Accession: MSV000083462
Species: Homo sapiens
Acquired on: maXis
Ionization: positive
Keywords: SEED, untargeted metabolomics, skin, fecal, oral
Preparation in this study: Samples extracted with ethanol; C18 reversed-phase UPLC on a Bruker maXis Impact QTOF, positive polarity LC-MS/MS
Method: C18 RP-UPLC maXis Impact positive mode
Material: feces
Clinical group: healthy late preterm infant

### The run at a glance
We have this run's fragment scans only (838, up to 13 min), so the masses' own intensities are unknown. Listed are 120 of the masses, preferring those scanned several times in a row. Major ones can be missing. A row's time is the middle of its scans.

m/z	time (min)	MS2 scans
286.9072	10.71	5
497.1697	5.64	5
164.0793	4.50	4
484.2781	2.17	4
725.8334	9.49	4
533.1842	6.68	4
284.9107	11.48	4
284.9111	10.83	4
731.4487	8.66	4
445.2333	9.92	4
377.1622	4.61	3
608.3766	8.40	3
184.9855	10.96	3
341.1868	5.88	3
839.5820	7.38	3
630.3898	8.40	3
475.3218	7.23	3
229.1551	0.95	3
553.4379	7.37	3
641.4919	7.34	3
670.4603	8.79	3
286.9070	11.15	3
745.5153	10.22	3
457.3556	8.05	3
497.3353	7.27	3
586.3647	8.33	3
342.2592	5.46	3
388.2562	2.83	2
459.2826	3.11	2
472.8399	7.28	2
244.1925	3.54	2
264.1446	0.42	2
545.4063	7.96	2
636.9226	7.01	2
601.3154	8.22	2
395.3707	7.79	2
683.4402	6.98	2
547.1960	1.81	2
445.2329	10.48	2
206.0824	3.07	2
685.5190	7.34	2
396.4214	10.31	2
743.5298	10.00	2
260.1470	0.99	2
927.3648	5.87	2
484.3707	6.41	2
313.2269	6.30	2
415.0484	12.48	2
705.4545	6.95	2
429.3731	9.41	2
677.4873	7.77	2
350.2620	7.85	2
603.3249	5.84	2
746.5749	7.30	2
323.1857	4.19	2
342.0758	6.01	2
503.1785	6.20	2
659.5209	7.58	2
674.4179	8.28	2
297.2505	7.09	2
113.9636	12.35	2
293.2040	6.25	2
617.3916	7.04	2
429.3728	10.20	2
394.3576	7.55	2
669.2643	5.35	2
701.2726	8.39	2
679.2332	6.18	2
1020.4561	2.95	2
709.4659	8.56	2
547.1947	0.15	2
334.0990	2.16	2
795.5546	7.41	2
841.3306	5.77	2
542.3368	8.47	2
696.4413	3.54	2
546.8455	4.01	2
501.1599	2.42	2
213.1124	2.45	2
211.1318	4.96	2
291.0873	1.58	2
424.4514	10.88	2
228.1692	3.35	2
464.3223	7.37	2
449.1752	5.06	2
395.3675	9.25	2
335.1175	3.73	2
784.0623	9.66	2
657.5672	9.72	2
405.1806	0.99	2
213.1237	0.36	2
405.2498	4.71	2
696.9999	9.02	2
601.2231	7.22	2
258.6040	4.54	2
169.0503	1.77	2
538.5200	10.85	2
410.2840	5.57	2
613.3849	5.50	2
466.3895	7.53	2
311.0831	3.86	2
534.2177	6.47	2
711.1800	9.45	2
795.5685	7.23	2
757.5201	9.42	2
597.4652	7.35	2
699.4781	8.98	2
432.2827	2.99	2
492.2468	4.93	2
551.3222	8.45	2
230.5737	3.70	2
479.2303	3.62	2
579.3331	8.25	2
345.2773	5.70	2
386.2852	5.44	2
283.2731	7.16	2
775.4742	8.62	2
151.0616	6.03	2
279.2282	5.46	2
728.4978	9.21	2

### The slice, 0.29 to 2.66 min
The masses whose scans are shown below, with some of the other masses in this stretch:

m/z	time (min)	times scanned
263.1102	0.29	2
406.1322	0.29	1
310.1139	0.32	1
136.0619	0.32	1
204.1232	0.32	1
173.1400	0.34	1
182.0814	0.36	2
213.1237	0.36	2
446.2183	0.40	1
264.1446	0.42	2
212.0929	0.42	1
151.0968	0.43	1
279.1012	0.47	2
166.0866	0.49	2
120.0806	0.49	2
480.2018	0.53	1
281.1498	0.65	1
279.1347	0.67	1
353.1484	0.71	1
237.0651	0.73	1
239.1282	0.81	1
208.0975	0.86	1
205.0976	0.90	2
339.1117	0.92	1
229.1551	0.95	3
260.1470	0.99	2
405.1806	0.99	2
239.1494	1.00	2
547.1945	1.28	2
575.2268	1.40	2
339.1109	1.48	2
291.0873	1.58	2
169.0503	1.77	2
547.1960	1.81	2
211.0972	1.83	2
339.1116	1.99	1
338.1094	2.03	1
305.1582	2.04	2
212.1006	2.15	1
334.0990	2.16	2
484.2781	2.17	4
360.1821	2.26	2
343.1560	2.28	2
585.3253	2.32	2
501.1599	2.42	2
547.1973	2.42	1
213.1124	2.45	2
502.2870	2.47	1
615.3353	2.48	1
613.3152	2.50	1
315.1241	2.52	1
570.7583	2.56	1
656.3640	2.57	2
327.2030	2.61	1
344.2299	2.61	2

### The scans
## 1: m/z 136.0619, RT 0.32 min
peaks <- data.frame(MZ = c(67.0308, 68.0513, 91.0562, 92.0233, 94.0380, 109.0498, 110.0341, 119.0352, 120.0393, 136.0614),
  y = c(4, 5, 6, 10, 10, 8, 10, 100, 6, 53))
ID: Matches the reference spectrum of Adenine. Formula C5H5N5, ion [M+H]+, structure Nc1ncnc2[nH]cnc12.
Peaks: 67.0308 C3H3N2+ (C2H3N3 lost) | 92.0233 C4H2N3+ (CH4N2 lost) | 109.0498 C4H5N4+ (HCN lost) | 119.0352 C5H3N4+ (NH3 lost) | 136.0614 precursor

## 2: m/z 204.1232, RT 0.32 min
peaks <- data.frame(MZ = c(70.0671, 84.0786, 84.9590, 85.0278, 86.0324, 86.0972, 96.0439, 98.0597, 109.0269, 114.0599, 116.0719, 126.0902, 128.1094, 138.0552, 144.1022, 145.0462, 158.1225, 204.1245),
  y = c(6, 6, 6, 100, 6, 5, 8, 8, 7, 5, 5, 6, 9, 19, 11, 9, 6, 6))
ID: Best structure, with high confidence: Acetylcarnitine, CC(=O)OC(CC(=O)O)C[N+](C)(C)C (C9H18NO4, [M]+).
Ranked candidates for C9H18NO4 [M]+: Acetylcarnitine, CC(=O)OC(CC(=O)O)C[N+](C)(C)C, p=0.90 | something else, p=0.10
Peaks: 85.0278 C4H5O2+ acylcarnitine marker | 86.0972 C5H12N+ | 96.0439 C5H6NO+ | 98.0597 C5H8NO+ | 116.0719 C5H10NO2+ (C4H8O2 lost) | 126.0902 C7H12NO+ (C2H6O3 lost) | 138.0552 C7H8NO2+ | 144.1022 C7H14NO2+ (C2H4O2 lost) | 204.1245 precursor

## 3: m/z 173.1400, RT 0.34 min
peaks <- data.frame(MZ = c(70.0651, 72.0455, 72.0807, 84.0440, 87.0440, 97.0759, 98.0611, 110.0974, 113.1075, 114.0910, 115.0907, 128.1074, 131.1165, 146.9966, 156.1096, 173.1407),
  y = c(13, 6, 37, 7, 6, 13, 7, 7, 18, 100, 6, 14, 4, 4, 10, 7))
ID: Likely formula C7H16N4O ([M+H]+, ion C7H17N4O+).
Ranked candidates for C7H16N4O [M+H]+: Acetylagmatine, CC(=O)NCCCCNC(=N)N, p=0.28 | something else, p=0.72
Peaks: 70.0651 C4H8N+ | 72.0455 C3H6NO+ | 72.0807 C4H10N+ | 84.0440 C4H6NO+ (C3H11N3 lost) | 97.0759 C5H9N2+ (C2H8N2O lost) | 98.0611 C5H8NO+ (C2H9N3 lost) | 113.1075 C6H13N2+ (CH4N2O lost) | 114.0910 C6H12NO+ (CH5N3 lost) | 173.1407 precursor

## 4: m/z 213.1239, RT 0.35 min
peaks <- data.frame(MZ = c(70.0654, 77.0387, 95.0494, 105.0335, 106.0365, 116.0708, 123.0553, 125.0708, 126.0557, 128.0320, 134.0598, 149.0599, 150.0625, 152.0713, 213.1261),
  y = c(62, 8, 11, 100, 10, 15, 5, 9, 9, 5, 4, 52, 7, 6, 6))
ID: Likely formula C10H16N2O3 ([M+H]+, ion C10H17N2O3+).
Ranked candidates for C10H16N2O3 [M+H]+: Pro-Pro, O=C(O)C1CCCN1C(=O)C1CCCN1, p=0.21 | something else, p=0.79
Peaks: 70.0654 C4H8N+ | 77.0387 C6H5+ | 95.0494 C6H7O+ | 105.0335 C7H5O+ | 116.0708 C5H10NO2+ (C5H7NO lost) | 123.0553 C6H7N2O+ (C4H10O2 lost) | 125.0708 C6H9N2O+ (C4H8O2 lost) | 126.0557 C6H8NO2+ (C4H9NO lost) | 134.0598 C8H8NO+ | 149.0599 C9H9O2+ | 152.0713 C8H10NO2+ (C2H7NO lost) | 213.1261 precursor

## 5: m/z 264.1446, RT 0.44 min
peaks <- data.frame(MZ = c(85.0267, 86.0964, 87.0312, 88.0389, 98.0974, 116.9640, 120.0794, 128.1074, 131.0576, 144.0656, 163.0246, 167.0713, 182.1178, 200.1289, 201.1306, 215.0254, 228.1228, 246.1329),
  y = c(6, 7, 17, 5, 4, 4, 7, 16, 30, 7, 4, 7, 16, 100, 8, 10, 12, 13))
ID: Likely formula C11H21NO6 ([M+H]+, ion C11H22NO6+). Class: Carboxylic acids and derivatives.
Ranked candidates for C11H21NO6 [M+H]+: CC(C)CC(NCC(=O)C(O)C(O)CO)C(=O)O, p=0.19 | CC(C)CC(NCC1(O)OCC(O)C1O)C(=O)O (in silico), p=0.16 | something else, p=0.65
Peaks: 86.0964 C5H12N+ | 88.0389 C3H6NO2+ | 98.0974 C6H12N+ | 128.1074 C7H14NO+ | 144.0656 C6H10NO3+ | 163.0246 C5H7O6+ | 167.0713 C9H11O3+ | 182.1178 C10H16NO2+ | 200.1289 C10H18NO3+ (CH2O2 + H2O lost) | 228.1228 C11H18NO4+ (2 H2O lost) | 246.1329 C11H20NO5+ (H2O lost)

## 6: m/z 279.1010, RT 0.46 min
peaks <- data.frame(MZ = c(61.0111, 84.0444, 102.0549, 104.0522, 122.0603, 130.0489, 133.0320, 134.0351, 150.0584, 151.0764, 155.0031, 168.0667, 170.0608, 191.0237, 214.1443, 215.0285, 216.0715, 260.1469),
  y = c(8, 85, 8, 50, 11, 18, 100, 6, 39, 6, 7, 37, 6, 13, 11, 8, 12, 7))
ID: Formula C10H18N2O5S, ion [M+H]+. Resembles gamma-Glutamylmethionine (CSCCC(N=C(O)CCC(N)C(=O)O)C(=O)O) but not peak for peak; possibly an isomer.
Peaks: 61.0111 C2H5S+ | 84.0444 C4H6NO+ | 102.0549 C4H8NO2+ | 104.0522 C4H10NS+ | 122.0603 C7H8NO+ | 130.0489 C5H8NO3+ | 133.0320 C5H9O2S+ | 150.0584 C5H12NO2S+ | 168.0667 C8H10NO3+ | 216.0715 C9H14NO3S+ (CH5NO2 lost)

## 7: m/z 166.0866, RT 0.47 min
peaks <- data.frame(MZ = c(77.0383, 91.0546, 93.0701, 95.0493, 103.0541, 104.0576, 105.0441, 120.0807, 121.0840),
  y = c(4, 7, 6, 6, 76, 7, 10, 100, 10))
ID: Phenylalanine, C9H11NO2, [M+H]+, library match (level 2). SMILES NC(Cc1ccccc1)C(=O)O.
Peaks: 91.0546 C7H7+ benzyl/tropylium | 93.0701 C7H9+ (*Cc1ccccc1) | 95.0493 C6H7O+ (C3H5NO lost) | 103.0541 C8H7+ (CH5NO2 lost) | 120.0807 C8H10N+ phenylalanine immonium

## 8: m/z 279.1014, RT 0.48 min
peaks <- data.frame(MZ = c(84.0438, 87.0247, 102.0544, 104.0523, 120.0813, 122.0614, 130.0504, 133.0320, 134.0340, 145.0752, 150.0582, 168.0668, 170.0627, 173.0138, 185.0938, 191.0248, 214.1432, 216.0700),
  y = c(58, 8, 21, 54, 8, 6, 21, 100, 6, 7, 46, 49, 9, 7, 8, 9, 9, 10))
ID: [M+H]+ of C10H18N2O5S. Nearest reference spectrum gamma-Glutamylmethionine, NC(CCC(O)=NC(CCSC)C(=O)O)C(=O)O; the fit is partial, so an isomer is as likely. Class: Organic acids and derivatives > Carboxylic acids and derivatives.
Peaks: 84.0438 C4H6NO+ | 102.0544 C4H8NO2+ | 104.0523 C4H10NS+ | 122.0614 C7H8NO+ | 130.0504 C5H8NO3+ | 133.0320 C5H9O2S+ | 150.0582 C5H12NO2S+ | 168.0668 C8H10NO3+ | 170.0627 C8H12NOS+ | 216.0700 C9H14NO3S+ (CH5NO2 lost)

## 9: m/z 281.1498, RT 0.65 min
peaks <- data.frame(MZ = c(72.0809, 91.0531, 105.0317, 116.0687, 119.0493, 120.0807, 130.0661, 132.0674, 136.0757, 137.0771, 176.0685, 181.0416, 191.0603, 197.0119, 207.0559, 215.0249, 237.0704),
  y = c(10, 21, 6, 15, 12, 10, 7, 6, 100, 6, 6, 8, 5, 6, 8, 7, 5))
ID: Tyrosyl-Valine, CC(C)C(NC(=O)C(N)Cc1ccc(O)cc1)C(=O)O or a close isomer (C14H20N2O4, [M+H]+).
Peaks: 72.0809 C4H10N+ | 91.0531 C7H7+ | 119.0493 C8H7O+ | 120.0807 C8H10N+ | 130.0661 C9H8N+ | 132.0674 C5H10NO3+ | 136.0757 C8H10NO+

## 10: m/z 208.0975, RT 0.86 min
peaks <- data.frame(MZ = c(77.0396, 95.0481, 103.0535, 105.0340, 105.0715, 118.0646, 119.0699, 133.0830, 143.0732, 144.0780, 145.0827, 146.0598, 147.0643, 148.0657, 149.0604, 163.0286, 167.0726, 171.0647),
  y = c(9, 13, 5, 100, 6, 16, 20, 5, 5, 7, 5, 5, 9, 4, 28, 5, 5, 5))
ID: Ion formula C11H14NO3+; adduct and structure open.
Ranked candidates for C11H13NO3 [M+H]+: 4-benzamidobutanoic acid, O=C(O)CCCNC(=O)c1ccccc1, p=0.11 | something else, p=0.89
Peaks: 77.0396 C6H5+ | 95.0481 C6H7O+ | 103.0535 C8H7+ | 105.0340 C7H5O+ | 105.0715 C8H9+ | 118.0646 C8H8N+ (C3H6O3 lost) | 119.0699 C5H11O3+ (C6H3N lost) | 146.0598 C9H8NO+ (C2H6O2 lost) | 149.0604 C9H9O2+ (C2H5NO lost)

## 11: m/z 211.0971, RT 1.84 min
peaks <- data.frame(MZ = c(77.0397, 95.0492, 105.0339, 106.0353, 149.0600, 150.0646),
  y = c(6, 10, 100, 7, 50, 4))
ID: Likely 2-(2-Hydroxyethoxy)ethyl benzoate, O=C(OCCOCCO)c1ccccc1 (C11H14O4, [M+H]+).
Ranked candidates for C11H14O4 [M+H]+: 2-(2-Hydroxyethoxy)ethyl benzoate, O=C(OCCOCCO)c1ccccc1, p=0.75 | something else, p=0.25
Peaks: 77.0397 C6H5+ phenyl | 95.0492 C6H7O+ | 105.0339 C7H5O+ benzoyl | 149.0600 C9H9O2+ (*CCOC(=O)c1ccccc1)

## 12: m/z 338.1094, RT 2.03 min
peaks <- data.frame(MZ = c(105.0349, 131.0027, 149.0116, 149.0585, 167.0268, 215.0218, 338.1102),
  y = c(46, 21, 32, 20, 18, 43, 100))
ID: Ion formula probably C18H18NaO5+. The selected precursor is its M+1 isotope peak.

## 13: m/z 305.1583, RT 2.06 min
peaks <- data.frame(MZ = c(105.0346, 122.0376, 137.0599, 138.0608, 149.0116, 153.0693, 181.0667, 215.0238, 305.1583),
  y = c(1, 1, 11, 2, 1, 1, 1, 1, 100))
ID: Likely Hexaethylene glycol, OCCOCCOCCOCCOCCOCCO (C12H26O7, [M+Na]+). This ion alone may not settle the call.
Peaks: 105.0346 C7H5O+ | 137.0599 C8H9O2+ | 305.1583 precursor

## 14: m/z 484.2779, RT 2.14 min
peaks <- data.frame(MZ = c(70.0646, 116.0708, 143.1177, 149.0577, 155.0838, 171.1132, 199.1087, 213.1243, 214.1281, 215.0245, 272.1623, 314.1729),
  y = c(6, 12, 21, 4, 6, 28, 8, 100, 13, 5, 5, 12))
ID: Likely formula C22H37N5O7 ([M+H]+, ion C22H38N5O7+). Class: Polypeptides. This scan alone may not settle the call.
Ranked candidates for C22H37N5O7 [M+H]+: CC(N)C(=O)NC(C(=O)NC(C(=O)N1CCCC1C(=O)N1CCCC1C(=O)O)C(C)O)C(C)C (in silico), p=0.15 | something else, p=0.85
Peaks: 70.0646 C4H8N+ | 116.0708 C5H10NO2+ | 143.1177 C7H15N2O+ | 149.0577 C4H9N2O4+ | 171.1132 C8H15N2O2+ | 199.1087 C9H15N2O3+ | 213.1243 C10H17N2O3+ | 272.1623 C12H22N3O4+

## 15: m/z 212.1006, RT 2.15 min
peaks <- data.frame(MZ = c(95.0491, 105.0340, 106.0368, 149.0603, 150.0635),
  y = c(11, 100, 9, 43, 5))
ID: Likely 2-(2-Hydroxyethoxy)ethyl benzoate, O=C(OCCOCCO)c1ccccc1 (C11H14O4, [M+H]+). Class: Benzene and substituted derivatives. The selected precursor is its M+1 isotope peak.

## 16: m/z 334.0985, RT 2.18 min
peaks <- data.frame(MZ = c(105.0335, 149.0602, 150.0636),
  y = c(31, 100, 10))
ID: No confident formula. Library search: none.

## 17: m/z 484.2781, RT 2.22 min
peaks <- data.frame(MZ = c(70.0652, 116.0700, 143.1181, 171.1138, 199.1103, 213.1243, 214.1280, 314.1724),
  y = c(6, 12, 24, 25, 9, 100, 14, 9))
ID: Likely formula C22H37N5O7 ([M+H]+, ion C22H38N5O7+). Class: Polypeptides.
Ranked candidates for C22H37N5O7 [M+H]+: CC(N)C(=O)NC(C(=O)NC(C(=O)N1CCCC1C(=O)N1CCCC1C(=O)O)C(C)O)C(C)C (in silico), p=0.16 | something else, p=0.84
Peaks: 70.0652 C4H8N+ | 116.0700 C5H10NO2+ | 143.1181 C7H15N2O+ | 171.1138 C8H15N2O2+ | 213.1243 C10H17N2O3+ | 314.1724 C14H24N3O5+

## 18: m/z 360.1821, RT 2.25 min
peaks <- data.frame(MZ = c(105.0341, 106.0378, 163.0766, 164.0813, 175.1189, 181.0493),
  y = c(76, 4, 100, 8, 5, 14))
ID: Tentatively Di(propylene glycol) dibenzoate, CC(COCC(C)OC(=O)c1ccccc1)OC(=O)c1ccccc1 (C20H22O5, [M+NH4]+). Class: Benzene and substituted derivatives.
Ranked candidates for C20H22O5 [M+NH4]+: Di(propylene glycol) dibenzoate, CC(COCC(C)OC(=O)c1ccccc1)OC(=O)c1ccccc1, p=0.62 | 2-(2-benzoyloxypropoxy)propyl benzoate, CC(COC(=O)c1ccccc1)OCC(C)OC(=O)c1ccccc1, p=0.14 | 2-(1-benzoyloxypropan-2-yloxy)propyl benzoate, CC(COC(=O)c1ccccc1)OC(C)COC(=O)c1ccccc1, p=0.06 | 3-(3-benzoyloxypropoxy)propyl benzoate, O=C(OCCCOCCCOC(=O)c1ccccc1)c1ccccc1, p=0.04 | something else, p=0.14
Peaks: 105.0341 C7H5O+ | 163.0766 C10H11O2+ | 181.0493 C9H9O4+

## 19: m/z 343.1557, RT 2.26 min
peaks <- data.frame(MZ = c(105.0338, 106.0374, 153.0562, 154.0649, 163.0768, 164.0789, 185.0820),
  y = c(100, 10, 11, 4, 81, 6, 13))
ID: Tentatively Di(propylene glycol) dibenzoate, CC(COCC(C)OC(=O)c1ccccc1)OC(=O)c1ccccc1 (C20H22O5, [M+H]+). Class: Benzene and substituted derivatives.
Ranked candidates for C20H22O5 [M+H]+: Di(propylene glycol) dibenzoate, CC(COCC(C)OC(=O)c1ccccc1)OC(=O)c1ccccc1, p=0.59 | 2-(2-benzoyloxypropoxy)propyl benzoate, CC(COC(=O)c1ccccc1)OCC(C)OC(=O)c1ccccc1, p=0.11 | 3-(3-benzoyloxypropoxy)propyl benzoate, O=C(OCCCOCCCOC(=O)c1ccccc1)c1ccccc1, p=0.10 | 2-(1-benzoyloxypropan-2-yloxy)propyl benzoate, CC(COC(=O)c1ccccc1)OC(C)COC(=O)c1ccccc1, p=0.09 | something else, p=0.11
Peaks: 105.0338 C7H5O+ | 153.0562 C8H9O3+ | 163.0768 C10H11O2+ | 185.0820 C9H13O4+

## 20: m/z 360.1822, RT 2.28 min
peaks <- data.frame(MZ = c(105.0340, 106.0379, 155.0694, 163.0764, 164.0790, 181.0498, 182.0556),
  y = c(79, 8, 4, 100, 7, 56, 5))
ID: Tentatively Di(propylene glycol) dibenzoate, CC(COCC(C)OC(=O)c1ccccc1)OC(=O)c1ccccc1 (C20H22O5, [M+NH4]+). Class: Benzene and substituted derivatives.
Ranked candidates for C20H22O5 [M+NH4]+: Di(propylene glycol) dibenzoate, CC(COCC(C)OC(=O)c1ccccc1)OC(=O)c1ccccc1, p=0.61 | 2-(2-benzoyloxypropoxy)propyl benzoate, CC(COC(=O)c1ccccc1)OCC(C)OC(=O)c1ccccc1, p=0.14 | 2-(1-benzoyloxypropan-2-yloxy)propyl benzoate, CC(COC(=O)c1ccccc1)OC(C)COC(=O)c1ccccc1, p=0.06 | 3-(3-benzoyloxypropoxy)propyl benzoate, O=C(OCCCOCCCOC(=O)c1ccccc1)c1ccccc1, p=0.04 | something else, p=0.15
Peaks: 105.0340 C7H5O+ | 155.0694 C8H11O3+ | 163.0764 C10H11O2+ | 181.0498 C9H9O4+

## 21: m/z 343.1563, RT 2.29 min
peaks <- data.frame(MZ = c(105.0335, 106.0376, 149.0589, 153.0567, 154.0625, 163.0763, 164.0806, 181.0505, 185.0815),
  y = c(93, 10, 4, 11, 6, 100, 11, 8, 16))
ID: Tentatively Di(propylene glycol) dibenzoate, CC(COCC(C)OC(=O)c1ccccc1)OC(=O)c1ccccc1 (C20H22O5, [M+H]+). Class: Benzene and substituted derivatives.
Ranked candidates for C20H22O5 [M+H]+: Di(propylene glycol) dibenzoate, CC(COCC(C)OC(=O)c1ccccc1)OC(=O)c1ccccc1, p=0.59 | 2-(2-benzoyloxypropoxy)propyl benzoate, CC(COC(=O)c1ccccc1)OCC(C)OC(=O)c1ccccc1, p=0.11 | 3-(3-benzoyloxypropoxy)propyl benzoate, O=C(OCCCOCCCOC(=O)c1ccccc1)c1ccccc1, p=0.10 | 2-(1-benzoyloxypropan-2-yloxy)propyl benzoate, CC(COC(=O)c1ccccc1)OC(C)COC(=O)c1ccccc1, p=0.09 | something else, p=0.11
Peaks: 105.0335 C7H5O+ | 149.0589 C9H9O2+ | 163.0763 C10H11O2+ | 181.0505 C9H9O4+ | 185.0815 C9H13O4+

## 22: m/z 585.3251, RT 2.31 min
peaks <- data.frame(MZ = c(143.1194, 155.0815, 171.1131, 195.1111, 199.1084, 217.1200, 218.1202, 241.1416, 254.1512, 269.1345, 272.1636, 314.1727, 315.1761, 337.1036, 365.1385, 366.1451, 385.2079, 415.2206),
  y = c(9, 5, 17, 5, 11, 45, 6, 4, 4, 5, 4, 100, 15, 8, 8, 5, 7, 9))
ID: Likely formula C26H44N6O9 ([M+H]+, ion C26H45N6O9+). Class: Polypeptides.
Ranked candidates for C26H44N6O9 [M+H]+: CC(N)C(=O)NC(C(=O)NC(C(=O)N1CCCC1C(=O)N1CCCC1C(=O)NC(C(=O)O)C(C)O)C(C)O)C(C)C (in silico), p=0.15 | something else, p=0.85
Peaks: 143.1194 C7H15N2O+ | 155.0815 C7H11N2O2+ | 171.1131 C8H15N2O2+ | 199.1084 C9H15N2O3+ | 218.1202 C13H16NO2+ | 254.1512 C12H20N3O3+ | 314.1727 C14H24N3O5+ | 337.1036 C15H17N2O7+ | 365.1385 C17H21N2O7+ | 366.1451 C15H20N5O6+

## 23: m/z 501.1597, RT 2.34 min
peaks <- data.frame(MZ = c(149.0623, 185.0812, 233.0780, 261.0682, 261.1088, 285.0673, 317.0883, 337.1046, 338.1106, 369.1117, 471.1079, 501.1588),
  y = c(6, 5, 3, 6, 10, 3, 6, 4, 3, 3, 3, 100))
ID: Ion formula probably C20H30NaO13+. This scan alone may not settle the call.
Ranked candidates for C20H30O13 [M+Na]+: Kelampayoside A, COc1cc(OC2OC(COC3OCC(O)(CO)C3O)C(O)C(O)C2O)cc(OC)c1OC, p=0.10 | something else, p=0.90
Peaks: 185.0812 C9H13O4+ | 233.0780 C11H14NaO4+ | 261.1088 C13H18NaO4+ | 471.1079 C18H24NaO13+ (C2H6 lost) | 501.1588 precursor

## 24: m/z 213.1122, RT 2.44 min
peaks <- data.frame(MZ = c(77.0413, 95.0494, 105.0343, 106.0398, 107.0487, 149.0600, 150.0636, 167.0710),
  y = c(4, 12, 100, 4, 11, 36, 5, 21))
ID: Likely formula C11H16O4 ([M+H]+, ion C11H17O4+).
Ranked candidates for C11H16O4 [M+H]+: 4-(3-hydroxypropyl)-2,6-dimethoxyphenol, COc1cc(CCCO)cc(OC)c1O, p=0.11 | 2-[2-hydroxyethoxy(phenyl)methoxy]ethanol, OCCOC(OCCO)c1ccccc1, p=0.04 | something else, p=0.85
Peaks: 95.0494 C6H7O+ | 105.0343 C7H5O+ | 107.0487 C7H7O+ | 149.0600 C9H9O2+ | 167.0710 C9H11O3+ (C2H6O lost)

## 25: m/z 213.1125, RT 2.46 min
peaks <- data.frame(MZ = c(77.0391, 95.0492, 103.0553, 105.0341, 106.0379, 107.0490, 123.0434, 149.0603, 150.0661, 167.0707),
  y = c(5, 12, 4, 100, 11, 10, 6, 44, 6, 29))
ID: Likely formula C11H16O4 ([M+H]+, ion C11H17O4+).
Ranked candidates for C11H16O4 [M+H]+: 4-(3-hydroxypropyl)-2,6-dimethoxyphenol, COc1cc(CCCO)cc(OC)c1O, p=0.11 | 2-[2-hydroxyethoxy(phenyl)methoxy]ethanol, OCCOC(OCCO)c1ccccc1, p=0.04 | something else, p=0.85
Peaks: 77.0391 C6H5+ | 95.0492 C6H7O+ | 103.0553 C8H7+ | 105.0341 C7H5O+ | 107.0490 C7H7O+ | 123.0434 C7H7O2+ (C4H10O2 lost) | 149.0603 C9H9O2+ | 167.0707 C9H11O3+ (C2H6O lost)

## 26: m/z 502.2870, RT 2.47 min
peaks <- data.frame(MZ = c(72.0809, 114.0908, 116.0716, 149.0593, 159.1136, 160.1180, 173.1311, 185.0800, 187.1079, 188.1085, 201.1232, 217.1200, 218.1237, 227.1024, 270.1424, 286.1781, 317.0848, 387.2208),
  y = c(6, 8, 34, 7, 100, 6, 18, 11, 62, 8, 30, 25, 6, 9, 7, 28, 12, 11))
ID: Likely formula C22H39N5O8 ([M+H]+, ion C22H40N5O8+). Class: Carboxylic acids and derivatives.
Ranked candidates for C22H39N5O8 [M+H]+: CC(C)C(NC(=O)C(N)CO)C(=O)NC(C(=O)NC(C(=O)N1CCCC1C(=O)O)C(C)O)C(C)C, p=0.15 | something else, p=0.85
Peaks: 72.0809 C4H10N+ | 114.0908 C6H12NO+ | 116.0716 C5H10NO2+ | 149.0593 C9H9O2+ | 159.1136 C7H15N2O2+ | 187.1079 C8H15N2O3+ | 201.1232 C9H17N2O3+ | 217.1200 C9H17N2O4+ | 227.1024 C10H15N2O4+ | 270.1424 C7H20N5O6+ | 286.1781 C13H24N3O4+

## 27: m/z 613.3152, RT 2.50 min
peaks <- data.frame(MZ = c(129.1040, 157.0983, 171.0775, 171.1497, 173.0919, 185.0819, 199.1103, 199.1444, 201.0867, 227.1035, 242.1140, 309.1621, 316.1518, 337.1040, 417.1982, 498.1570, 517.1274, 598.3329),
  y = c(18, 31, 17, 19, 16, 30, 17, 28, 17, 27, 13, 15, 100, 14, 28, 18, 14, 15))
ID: Fragments with one fitting formula: 129.1040 C6H13N2O+. No confident formula. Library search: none.

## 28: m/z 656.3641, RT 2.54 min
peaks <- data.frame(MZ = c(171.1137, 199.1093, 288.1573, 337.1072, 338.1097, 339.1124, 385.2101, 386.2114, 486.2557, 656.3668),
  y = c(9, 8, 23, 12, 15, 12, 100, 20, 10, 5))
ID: Likely formula C29H49N7O10 ([M+H]+, ion C29H50N7O10+). Class: Polypeptides.
Ranked candidates for C29H49N7O10 [M+H]+: CC(N)C(=O)NC(C(=O)NC(C(=O)N1CCCC1C(=O)N1CCCC1C(=O)NC(C(=O)NC(C)C(=O)O)C(C)O)C(C)O)C(C)C (in silico), p=0.15 | something else, p=0.85
Peaks: 171.1137 C8H15N2O2+ | 199.1093 C9H15N2O3+ | 656.3668 precursor

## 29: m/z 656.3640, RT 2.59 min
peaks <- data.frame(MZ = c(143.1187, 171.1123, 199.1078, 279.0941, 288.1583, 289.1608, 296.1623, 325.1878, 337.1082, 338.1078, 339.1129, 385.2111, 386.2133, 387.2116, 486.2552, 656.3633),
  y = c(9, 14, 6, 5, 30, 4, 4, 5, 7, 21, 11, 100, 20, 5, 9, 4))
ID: Likely formula C29H49N7O10 ([M+H]+, ion C29H50N7O10+). Class: Polypeptides.
Ranked candidates for C29H49N7O10 [M+H]+: CC(N)C(=O)NC(C(=O)NC(C(=O)N1CCCC1C(=O)N1CCCC1C(=O)NC(C(=O)NC(C)C(=O)O)C(C)O)C(C)O)C(C)C (in silico), p=0.15 | something else, p=0.85
Peaks: 143.1187 C7H15N2O+ | 171.1123 C8H15N2O2+ | 199.1078 C9H15N2O3+ | 656.3633 precursor

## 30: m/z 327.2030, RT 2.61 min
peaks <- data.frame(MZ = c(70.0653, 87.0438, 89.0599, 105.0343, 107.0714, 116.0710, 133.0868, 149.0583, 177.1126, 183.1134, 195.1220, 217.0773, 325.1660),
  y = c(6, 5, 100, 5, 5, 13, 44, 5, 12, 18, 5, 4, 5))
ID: Best structure, with high confidence: heptaethylene glycol, OCCOCCOCCOCCOCCOCCOCCO (C14H30O8, [M+H]+). Class: Organooxygen compounds.
Ranked candidates for C14H30O8 [M+H]+: heptaethylene glycol, OCCOCCOCCOCCOCCOCCOCCO, p=0.95 | something else, p=0.05
Peaks: 87.0438 C4H7O2+ | 89.0599 C4H9O2+ (*CCOCCO) | 105.0343 C7H5O+ | 107.0714 C4H11O3+ (*OCCOCCO) | 133.0868 C6H13O3+ (*CCOCCOCCO) | 177.1126 C8H17O4+ (*CCOCCOCCOCCO) | 195.1220 C8H19O5+ (*OCCOCCOCCOCCO)

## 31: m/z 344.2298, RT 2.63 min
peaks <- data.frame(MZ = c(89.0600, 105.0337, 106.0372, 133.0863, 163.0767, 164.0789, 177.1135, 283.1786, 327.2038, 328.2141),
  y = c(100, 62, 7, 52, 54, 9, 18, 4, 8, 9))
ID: Comes out with scan 30, and together they fit one molecule, C14H30O8, as [M+H]+ there and [M+NH4]+ here. Likely heptaethylene glycol, OCCOCCOCCOCCOCCOCCOCCO (C14H30O8, [M+NH4]+). Class: Organooxygen compounds.
Ranked candidates for C14H30O8 [M+NH4]+: heptaethylene glycol, OCCOCCOCCOCCOCCOCCOCCO, p=0.88 | something else, p=0.12
Peaks: 89.0600 C4H9O2+ (*CCOCCO) | 105.0337 C7H5O+ | 133.0863 C6H13O3+ (*CCOCCOCCO) | 163.0767 C10H11O2+ | 177.1135 C8H17O4+ (*CCOCCOCCOCCO) | 283.1786 C12H27O7+ (*OCCOCCOCCOCCOCCOCCO) | 327.2038 C14H31O8+ (NH3 lost)

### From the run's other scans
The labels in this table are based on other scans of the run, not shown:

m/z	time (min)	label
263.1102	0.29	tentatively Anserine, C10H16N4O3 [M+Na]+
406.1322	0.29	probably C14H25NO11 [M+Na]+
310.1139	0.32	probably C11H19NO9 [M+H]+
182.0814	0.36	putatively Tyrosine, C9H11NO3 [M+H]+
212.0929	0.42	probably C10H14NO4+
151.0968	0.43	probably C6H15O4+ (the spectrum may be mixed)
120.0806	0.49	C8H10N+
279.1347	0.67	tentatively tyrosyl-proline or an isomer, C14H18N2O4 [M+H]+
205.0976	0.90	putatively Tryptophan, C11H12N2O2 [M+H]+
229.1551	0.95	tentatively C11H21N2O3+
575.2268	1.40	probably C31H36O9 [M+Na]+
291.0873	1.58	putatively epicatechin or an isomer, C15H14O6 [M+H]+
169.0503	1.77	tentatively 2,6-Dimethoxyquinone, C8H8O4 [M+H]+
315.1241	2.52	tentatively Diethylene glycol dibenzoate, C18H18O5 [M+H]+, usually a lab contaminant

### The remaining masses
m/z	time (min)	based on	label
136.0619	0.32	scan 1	putatively Adenine, C5H5N5 [M+H]+
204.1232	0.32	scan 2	Acetylcarnitine, C9H18NO4 [M]+
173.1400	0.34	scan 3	probably C7H16N4O [M+H]+
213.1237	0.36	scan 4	probably C10H16N2O3 [M+H]+
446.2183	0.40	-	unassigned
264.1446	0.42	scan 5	probably C11H21NO6 [M+H]+
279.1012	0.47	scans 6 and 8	tentatively gamma-Glutamylmethionine or an isomer, C10H18N2O5S [M+H]+
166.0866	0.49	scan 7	putatively Phenylalanine, C9H11NO2 [M+H]+
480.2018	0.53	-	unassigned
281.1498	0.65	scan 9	Tyrosyl-Valine or an isomer, C14H20N2O4 [M+H]+
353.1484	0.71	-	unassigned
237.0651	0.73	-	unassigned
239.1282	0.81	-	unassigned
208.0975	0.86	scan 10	C11H14NO3+
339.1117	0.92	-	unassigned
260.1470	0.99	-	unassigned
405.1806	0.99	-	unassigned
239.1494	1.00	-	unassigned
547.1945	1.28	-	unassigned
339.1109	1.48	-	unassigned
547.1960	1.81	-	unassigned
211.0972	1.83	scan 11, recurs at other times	likely 2-(2-Hydroxyethoxy)ethyl benzoate, C11H14O4 [M+H]+, usually a lab contaminant (perhaps background, or a peak's tail)
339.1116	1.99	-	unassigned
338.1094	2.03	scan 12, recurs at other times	perhaps an isotope peak of C18H18NaO5+ (perhaps background, or a peak's tail)
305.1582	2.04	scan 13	likely Hexaethylene glycol, C12H26O7 [M+Na]+, usually a lab contaminant
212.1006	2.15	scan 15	perhaps an isotope peak of C11H15O4+
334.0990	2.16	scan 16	unassigned
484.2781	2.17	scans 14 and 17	probably C22H37N5O7 [M+H]+
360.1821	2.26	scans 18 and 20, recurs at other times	tentatively Di(propylene glycol) dibenzoate, C20H22O5 [M+NH4]+, usually a lab contaminant (perhaps background, or a peak's tail)
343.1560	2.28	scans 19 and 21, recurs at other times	tentatively Di(propylene glycol) dibenzoate, C20H22O5 [M+H]+, usually a lab contaminant (perhaps background, or a peak's tail)
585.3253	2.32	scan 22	probably C26H44N6O9 [M+H]+
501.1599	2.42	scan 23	tentatively C20H30NaO13+
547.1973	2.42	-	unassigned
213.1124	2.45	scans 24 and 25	probably C11H16O4 [M+H]+
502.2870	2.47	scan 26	probably C22H39N5O8 [M+H]+
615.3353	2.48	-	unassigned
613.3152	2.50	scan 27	unassigned
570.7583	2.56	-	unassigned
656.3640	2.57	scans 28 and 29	probably C29H49N7O10 [M+H]+
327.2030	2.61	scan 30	heptaethylene glycol, C14H30O8 [M+H]+, usually a lab contaminant
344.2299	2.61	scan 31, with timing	probably [M+NH4]+ of the molecule that gives 327.2030 (heptaethylene glycol), usually a lab contaminant

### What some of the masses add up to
- At 2.61 min, 2 masses probably come from one molecule, heptaethylene glycol (C14H30O8), usually a lab contaminant: 327.2030 [M+H]+ and 344.2299 [M+NH4]+.